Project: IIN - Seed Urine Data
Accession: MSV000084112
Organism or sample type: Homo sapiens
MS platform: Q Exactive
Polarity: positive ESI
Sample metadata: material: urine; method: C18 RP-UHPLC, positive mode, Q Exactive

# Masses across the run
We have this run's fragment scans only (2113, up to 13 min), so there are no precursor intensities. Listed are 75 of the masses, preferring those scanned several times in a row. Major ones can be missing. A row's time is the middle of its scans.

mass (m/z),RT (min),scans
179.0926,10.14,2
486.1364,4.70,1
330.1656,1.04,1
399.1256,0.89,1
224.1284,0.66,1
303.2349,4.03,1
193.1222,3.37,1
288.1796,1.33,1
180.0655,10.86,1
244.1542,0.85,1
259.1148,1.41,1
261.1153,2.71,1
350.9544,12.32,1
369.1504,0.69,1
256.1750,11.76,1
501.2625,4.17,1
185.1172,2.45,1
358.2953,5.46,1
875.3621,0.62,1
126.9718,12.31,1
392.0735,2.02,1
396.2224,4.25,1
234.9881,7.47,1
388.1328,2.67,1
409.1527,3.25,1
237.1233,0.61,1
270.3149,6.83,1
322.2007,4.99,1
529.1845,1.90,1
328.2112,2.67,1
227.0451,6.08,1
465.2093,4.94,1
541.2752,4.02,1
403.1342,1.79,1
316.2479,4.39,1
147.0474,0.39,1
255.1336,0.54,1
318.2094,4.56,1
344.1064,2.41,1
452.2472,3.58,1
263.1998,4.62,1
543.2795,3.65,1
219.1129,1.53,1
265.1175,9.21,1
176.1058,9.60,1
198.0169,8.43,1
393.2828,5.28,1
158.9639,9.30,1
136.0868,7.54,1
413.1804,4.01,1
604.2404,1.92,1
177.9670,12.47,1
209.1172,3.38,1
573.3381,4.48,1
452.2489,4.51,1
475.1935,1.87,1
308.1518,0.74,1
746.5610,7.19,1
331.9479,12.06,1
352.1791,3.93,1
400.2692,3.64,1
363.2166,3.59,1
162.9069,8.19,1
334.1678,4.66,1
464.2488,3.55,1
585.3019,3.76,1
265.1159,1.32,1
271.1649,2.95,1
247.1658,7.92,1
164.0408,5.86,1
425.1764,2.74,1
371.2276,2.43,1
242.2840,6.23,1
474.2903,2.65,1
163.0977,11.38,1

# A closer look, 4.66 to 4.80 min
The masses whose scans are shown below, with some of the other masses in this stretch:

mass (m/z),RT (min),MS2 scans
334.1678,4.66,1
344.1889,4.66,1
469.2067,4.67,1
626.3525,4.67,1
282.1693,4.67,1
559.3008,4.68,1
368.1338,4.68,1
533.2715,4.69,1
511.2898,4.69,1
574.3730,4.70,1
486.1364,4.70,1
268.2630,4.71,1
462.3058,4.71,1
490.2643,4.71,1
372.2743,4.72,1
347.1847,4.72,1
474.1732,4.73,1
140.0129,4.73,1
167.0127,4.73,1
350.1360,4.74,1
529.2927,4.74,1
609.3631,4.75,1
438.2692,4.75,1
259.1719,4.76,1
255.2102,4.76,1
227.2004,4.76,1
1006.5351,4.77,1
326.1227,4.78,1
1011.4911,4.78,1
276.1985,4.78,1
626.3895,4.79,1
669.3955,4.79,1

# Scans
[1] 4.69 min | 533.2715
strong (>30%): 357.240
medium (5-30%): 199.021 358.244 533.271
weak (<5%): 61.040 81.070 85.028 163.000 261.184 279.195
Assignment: C27H42NaO9+; most likely C27H42O9 as [M+Na]+. No structure assigned. Estimated probability 0.87. Likely class: Steroids and steroid derivatives.
Structure candidates for C27H42O9 [M+Na]+, most likely first:
17alpha-hydroxypregnanolone glucuronide, CC(=O)C1(O)CCC2C3CCC4CC(OC5OC(C(=O)O)C(O)C(O)C5O)CCC4(C)C3CCC21C 8%
CC12CCC(O)CC1CCC1C2CCC2(C)C(C(=O)COC3OC(C(=O)O)C(O)C(O)C3O)CCC12 6%
something else 86%
Peak formulas, by exact mass:
199.021 = C6H8NaO6+
357.240 = C21H34NaO3+ (C6H8O6 lost)
533.271 = C27H42NaO9+ precursor

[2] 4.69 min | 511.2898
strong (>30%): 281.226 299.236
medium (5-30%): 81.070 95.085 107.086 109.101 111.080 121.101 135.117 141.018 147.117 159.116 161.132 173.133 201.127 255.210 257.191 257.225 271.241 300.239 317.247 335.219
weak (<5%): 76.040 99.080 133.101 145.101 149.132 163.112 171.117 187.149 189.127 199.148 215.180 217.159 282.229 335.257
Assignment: Appears at about the same time as scan 1, and together they fit one molecule, C27H42O9, as [M+Na]+ there and [M+H]+ here. [M+H]+ of C27H42O9; a weak lead is 17alpha-hydroxypregnanolone glucuronide, CC(=O)C1(O)CCC2C3CCC4CC(OC5OC(C(=O)O)C(O)C(O)C5O)CCC4(C)C3CCC21C or something close to it. Estimated probability 0.51. Likely class: Steroids and steroid derivatives.
Structure candidates for C27H42O9 [M+H]+, most likely first:
17alpha-hydroxypregnanolone glucuronide, CC(=O)C1(O)CCC2C3CCC4CC(OC5OC(C(=O)O)C(O)C(O)C5O)CCC4(C)C3CCC21C 41%
CC12CCC(O)CC1CCC1C2CCC2(C)C(C(=O)COC3OC(C(=O)O)C(O)C(O)C3O)CCC12 6%
something else 53%
Peak formulas, by exact mass:
81.070 = C6H9+
95.085 = C7H11+
107.086 = C8H11+
109.101 = C8H13+
111.080 = C7H11O+
121.101 = C9H13+
135.117 = C10H15+
141.018 = C6H5O4+
147.117 = C11H15+
149.132 = C11H17+
159.116 = C12H15+
161.132 = C12H17+
173.133 = C13H17+
189.127 = C13H17O+
199.148 = C15H19+
201.127 = C14H17O+
215.180 = C16H23+
217.159 = C15H21O+
255.210 = C19H27+
257.191 = C18H25O+
257.225 = C19H29+
271.241 = C20H31+
281.226 = C21H29+
299.236 = C21H31O+
317.247 = C21H33O2+ (C6H10O7 lost)

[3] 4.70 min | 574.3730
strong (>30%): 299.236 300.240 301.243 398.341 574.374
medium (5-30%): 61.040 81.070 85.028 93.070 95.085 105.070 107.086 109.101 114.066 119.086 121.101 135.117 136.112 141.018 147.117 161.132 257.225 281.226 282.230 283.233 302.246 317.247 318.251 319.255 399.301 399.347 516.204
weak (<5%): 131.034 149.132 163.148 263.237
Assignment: Tentative composition C33H52NO7+. This scan alone may not settle the call. Estimated probability 0.80.
Peak formulas, by exact mass:
81.070 = C6H9+
85.028 = C4H5O2+
93.070 = C7H9+
95.085 = C7H11+
105.070 = C8H9+
107.086 = C8H11+
109.101 = C8H13+
119.086 = C9H11+
121.101 = C9H13+
131.034 = C5H7O4+
135.117 = C10H15+
136.112 = C9H14N+
141.018 = C6H5O4+
147.117 = C11H15+
149.132 = C11H17+
161.132 = C12H17+
163.148 = C12H19+
257.225 = C19H29+
263.237 = C18H31O+
281.226 = C21H29+
299.236 = C21H31O+
317.247 = C21H33O2+
398.341 = C27H44NO+ (C6H8O6 lost)
574.374 = C33H52NO7+ precursor

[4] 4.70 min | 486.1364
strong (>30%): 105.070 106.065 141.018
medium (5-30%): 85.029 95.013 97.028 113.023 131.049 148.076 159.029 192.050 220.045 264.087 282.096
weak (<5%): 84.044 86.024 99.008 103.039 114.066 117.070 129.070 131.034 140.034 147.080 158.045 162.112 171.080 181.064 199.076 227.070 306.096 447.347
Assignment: Low-mass fragments fit 113.023 C5H5O3+, 106.065 C7H8N+, 105.070 C8H9+, 97.028 C5H5O2+, 95.013 C5H3O2+, 85.029 C4H5O2+. Candidate ion formulas, none certain: C17H29NO13P+, score 0.32; C22H25NNaO10+, score 0.11.

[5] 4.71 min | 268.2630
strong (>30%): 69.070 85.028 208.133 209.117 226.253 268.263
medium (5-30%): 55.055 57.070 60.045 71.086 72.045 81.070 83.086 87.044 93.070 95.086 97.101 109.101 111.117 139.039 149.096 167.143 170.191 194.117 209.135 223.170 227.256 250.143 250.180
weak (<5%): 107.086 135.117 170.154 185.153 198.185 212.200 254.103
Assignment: Tentative composition C17H34NO+. Estimated probability 0.83.
Peak formulas, by exact mass:
55.055 = C4H7+
57.070 = C4H9+
60.045 = C2H6NO+
69.070 = C5H9+ (C12H25NO lost)
71.086 = C5H11+ (C12H23NO lost)
72.045 = C3H6NO+ (C14H28 lost)
81.070 = C6H9+ (C11H25NO lost)
83.086 = C6H11+ (C11H23NO lost)
93.070 = C7H9+
95.086 = C7H11+ (C10H23NO lost)
97.101 = C7H13+ (C10H21NO lost)
109.101 = C8H13+ (C9H21NO lost)
111.117 = C8H15+ (C9H19NO lost)
167.143 = C11H19O+ (C6H15N lost)
170.154 = C10H20NO+ (C7H14 lost)
170.191 = C11H24N+ (C6H10O lost)
198.185 = C12H24NO+ (C5H10 lost)
226.253 = C15H32N+ (C2H2O lost)
268.263 = C17H34NO+ precursor

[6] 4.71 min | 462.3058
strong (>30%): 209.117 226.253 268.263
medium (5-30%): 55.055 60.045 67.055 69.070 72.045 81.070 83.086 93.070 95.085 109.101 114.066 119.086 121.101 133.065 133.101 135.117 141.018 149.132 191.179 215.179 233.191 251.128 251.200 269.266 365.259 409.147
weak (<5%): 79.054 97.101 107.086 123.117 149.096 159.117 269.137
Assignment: Candidate ion formulas, none certain: C23H44NO8+, score 0.75. Under C23H44NO8+: peaks explained: 268.263 C17H34NO+, 251.200 C16H27O2+, 251.128 C14H19O4+, 233.191 C16H25O+, 226.253 C15H32N+, 215.179 C16H23+, 209.117 C12H17O3+, 191.179 C14H23+, 159.117 C12H15+, 149.132 C11H17+, 149.096 C10H13O+, 141.018 C6H5O4+, 135.117 C10H15+, 133.101 C10H13+, 133.065 C9H9O+, 121.101 C9H13+, 119.086 C9H11+, 109.101 C8H13+, 95.085 C7H11+, 93.070 C7H9+, 83.086 C6H11+, 81.070 C6H9+, 69.070 C5H9+, 67.055 C5H7+, 55.055 C4H7+.

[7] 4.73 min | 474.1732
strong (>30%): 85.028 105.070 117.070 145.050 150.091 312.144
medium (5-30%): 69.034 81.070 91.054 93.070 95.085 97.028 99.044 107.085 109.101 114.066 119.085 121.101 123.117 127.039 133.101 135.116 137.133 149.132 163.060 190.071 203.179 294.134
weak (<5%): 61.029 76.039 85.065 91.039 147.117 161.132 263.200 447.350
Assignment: Low-mass fragments fit 150.091 C9H12NO+, 149.132 C11H17+, 137.133 C10H17+, 135.116 C10H15+, 133.101 C10H13+, 127.039 C6H7O3+, 123.117 C9H15+, 121.101 C9H13+, 119.085 C9H11+, 117.070 C9H9+, 114.066 C4H8N3O+, 109.101 C8H13+, 107.085 C8H11+, 105.070 C8H9+, 97.028 C5H5O2+, 95.085 C7H11+, 93.070 C7H9+, 91.054 C7H7+, 85.028 C4H5O2+, 81.070 C6H9+, 69.034 C4H5O+. Often a marker: 91.054 (benzyl or tropylium); isomers are possible. Candidate ion formulas, none certain: C24H28NO9+, score 0.11.

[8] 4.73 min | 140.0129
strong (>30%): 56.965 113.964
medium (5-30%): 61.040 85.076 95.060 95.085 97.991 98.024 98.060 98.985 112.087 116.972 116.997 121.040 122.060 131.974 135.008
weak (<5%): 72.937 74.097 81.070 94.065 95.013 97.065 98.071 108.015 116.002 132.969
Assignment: No annotation.

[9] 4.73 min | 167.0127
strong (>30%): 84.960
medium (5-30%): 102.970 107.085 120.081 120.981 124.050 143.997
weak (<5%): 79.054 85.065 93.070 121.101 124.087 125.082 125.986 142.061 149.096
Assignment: Likely inorganic or metal-containing ion. This scan alone may not settle the call. Estimated probability 0.78.

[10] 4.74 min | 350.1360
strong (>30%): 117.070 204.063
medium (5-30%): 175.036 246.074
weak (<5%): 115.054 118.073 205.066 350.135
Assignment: Low-mass fragments fit 117.070 C9H9+. Candidate ion formulas, none certain: C14H25NO7P+, score 0.22; C19H21NNaO4+, score 0.22.

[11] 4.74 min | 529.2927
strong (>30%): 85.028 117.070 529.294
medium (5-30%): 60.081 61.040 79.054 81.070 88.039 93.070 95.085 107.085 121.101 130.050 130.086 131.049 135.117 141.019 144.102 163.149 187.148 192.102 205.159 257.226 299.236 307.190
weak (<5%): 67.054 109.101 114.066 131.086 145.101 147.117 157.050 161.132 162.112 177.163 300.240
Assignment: Low-mass fragments fit 141.019 C6H5O4+, 135.117 C10H15+, 130.050 C5H8NO3+, 121.101 C9H13+, 117.070 C9H9+, 107.085 C8H11+, 95.085 C7H11+, 93.070 C7H9+, 88.039 C3H6NO2+, 85.028 C4H5O2+, 81.070 C6H9+, 79.054 C6H7+, 60.081 C3H10N+. Often a marker: 85.028 (the acylcarnitine marker); isomers are possible. Candidate ion formulas, none certain: C26H45N2O7S+, score 0.16.

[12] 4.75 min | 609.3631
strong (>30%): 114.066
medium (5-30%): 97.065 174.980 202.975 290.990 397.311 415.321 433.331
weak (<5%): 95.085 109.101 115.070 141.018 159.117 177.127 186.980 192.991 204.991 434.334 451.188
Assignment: Composition C33H53O10+; not identified further. This scan alone may not settle the call.

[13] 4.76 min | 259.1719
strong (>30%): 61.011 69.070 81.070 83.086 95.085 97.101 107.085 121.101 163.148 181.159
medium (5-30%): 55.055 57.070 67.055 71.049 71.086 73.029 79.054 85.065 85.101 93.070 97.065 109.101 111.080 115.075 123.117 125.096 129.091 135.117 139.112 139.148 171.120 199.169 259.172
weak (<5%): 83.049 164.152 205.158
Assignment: Candidate ion formulas, none certain: C14H27O2S+, score 0.51. Under C14H27O2S+: fragments: 205.158 C14H21O+, 199.169 C12H23O2+, 181.159 C12H21O+, 171.120 C10H19S+, 163.148 C12H19+, 139.148 C10H19+, 139.112 C9H15O+, 135.117 C10H15+, 129.091 C7H13O2+, 125.096 C8H13O+, 123.117 C9H15+, 121.101 C9H13+, 115.075 C6H11O2+, 111.080 C7H11O+, 109.101 C8H13+, 107.085 C8H11+, 97.101 C7H13+, 97.065 C6H9O+, 95.085 C7H11+, 93.070 C7H9+, 85.101 C6H13+, 85.065 C5H9O+, 83.086 C6H11+, 83.049 C5H7O+, 81.070 C6H9+, 79.054 C6H7+, 73.029 C3H5O2+, 71.086 C5H11+, 71.049 C4H7O+, 69.070 C5H9+, 67.055 C5H7+, 61.011 C2H5S+, 57.070 C4H9+, 55.055 C4H7+.

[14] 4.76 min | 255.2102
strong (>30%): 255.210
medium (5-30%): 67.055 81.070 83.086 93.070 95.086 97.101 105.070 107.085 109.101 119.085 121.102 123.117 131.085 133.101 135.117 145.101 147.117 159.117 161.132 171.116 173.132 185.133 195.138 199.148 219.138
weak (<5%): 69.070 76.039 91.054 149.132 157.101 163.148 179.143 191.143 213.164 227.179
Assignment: Composition C19H27+; not identified further. Estimated probability 1.00.
Peak formulas, by exact mass:
67.055 = C5H7+ (C14H20 lost)
69.070 = C5H9+ (C14H18 lost)
81.070 = C6H9+ (C13H18 lost)
83.086 = C6H11+ (C13H16 lost)
91.054 = C7H7+ (C12H20 lost)
93.070 = C7H9+ (C12H18 lost)
95.086 = C7H11+ (C12H16 lost)
97.101 = C7H13+ (C12H14 lost)
105.070 = C8H9+ (C11H18 lost)
107.085 = C8H11+ (C11H16 lost)
109.101 = C8H13+ (C11H14 lost)
119.085 = C9H11+ (C10H16 lost)
121.102 = C9H13+ (C10H14 lost)
123.117 = C9H15+ (C10H12 lost)
131.085 = C10H11+ (C9H16 lost)
133.101 = C10H13+ (C9H14 lost)
135.117 = C10H15+ (C9H12 lost)
145.101 = C11H13+ (C8H14 lost)
147.117 = C11H15+ (C8H12 lost)
149.132 = C11H17+ (C8H10 lost)
157.101 = C12H13+ (C7H14 lost)
159.117 = C12H15+ (C7H12 lost)
161.132 = C12H17+ (C7H10 lost)
163.148 = C12H19+ (C7H8 lost)
171.116 = C13H15+ (C6H12 lost)
173.132 = C13H17+ (C6H10 lost)
185.133 = C14H17+ (C5H10 lost)
199.148 = C15H19+ (C4H8 lost)
213.164 = C16H21+ (C3H6 lost)
227.179 = C17H23+ (C2H4 lost)
255.210 = C19H27+ precursor

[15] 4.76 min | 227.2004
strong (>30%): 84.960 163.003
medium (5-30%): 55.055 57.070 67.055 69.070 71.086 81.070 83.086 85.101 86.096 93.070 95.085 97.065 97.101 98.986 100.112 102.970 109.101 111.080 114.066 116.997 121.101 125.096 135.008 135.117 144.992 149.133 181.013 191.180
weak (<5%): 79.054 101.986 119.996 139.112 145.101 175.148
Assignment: Composition C14H27O2+; not identified further. This scan alone may not settle the call. Much of the strong signal is not assigned to this ion.

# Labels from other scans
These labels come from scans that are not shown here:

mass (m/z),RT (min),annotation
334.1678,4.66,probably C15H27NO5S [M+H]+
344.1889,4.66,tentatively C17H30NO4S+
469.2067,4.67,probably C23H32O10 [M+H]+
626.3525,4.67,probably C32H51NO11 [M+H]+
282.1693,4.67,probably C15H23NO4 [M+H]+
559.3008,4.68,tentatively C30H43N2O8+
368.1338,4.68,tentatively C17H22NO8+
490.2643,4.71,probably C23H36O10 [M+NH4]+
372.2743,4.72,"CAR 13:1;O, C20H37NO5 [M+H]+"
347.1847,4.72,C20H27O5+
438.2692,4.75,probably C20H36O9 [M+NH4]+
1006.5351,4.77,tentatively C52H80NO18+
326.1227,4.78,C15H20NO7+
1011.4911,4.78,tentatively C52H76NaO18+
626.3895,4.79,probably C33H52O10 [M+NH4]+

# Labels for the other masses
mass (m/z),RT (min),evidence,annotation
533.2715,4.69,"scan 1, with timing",probably [M+Na]+ of the molecule that gives 511.2898 (tentatively 17alpha-hydroxypregnanolone glucuronide or an isomer)
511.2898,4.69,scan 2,"tentatively 17alpha-hydroxypregnanolone glucuronide or an isomer, C27H42O9 [M+H]+"
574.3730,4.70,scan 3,tentatively C33H52NO7+
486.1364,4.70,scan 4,unassigned
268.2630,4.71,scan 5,tentatively C17H34NO+
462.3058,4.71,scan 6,unassigned
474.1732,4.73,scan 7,unassigned
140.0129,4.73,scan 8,unassigned
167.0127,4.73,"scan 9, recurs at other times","probably an inorganic or metal-containing ion (perhaps background, or a peak's tail)"
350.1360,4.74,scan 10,unassigned
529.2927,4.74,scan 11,unassigned
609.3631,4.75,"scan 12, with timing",probably [M+H]+ of the molecule that gives 626.3895 (C33H52O10)
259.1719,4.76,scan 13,unassigned
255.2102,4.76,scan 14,C19H27+
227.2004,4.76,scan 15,probably C14H27O2+ (the spectrum may be mixed)
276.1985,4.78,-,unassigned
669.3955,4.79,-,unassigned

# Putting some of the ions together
- At 4.69 min, 2 masses probably come from one molecule, tentatively 17alpha-hydroxypregnanolone glucuronide or an isomer (C27H42O9): 511.2898 [M+H]+ and 533.2715 [M+Na]+.
- At 4.79 min, 2 masses probably come from one molecule, C33H52O10: 626.3895 [M+NH4]+ and 609.3631 [M+H]+.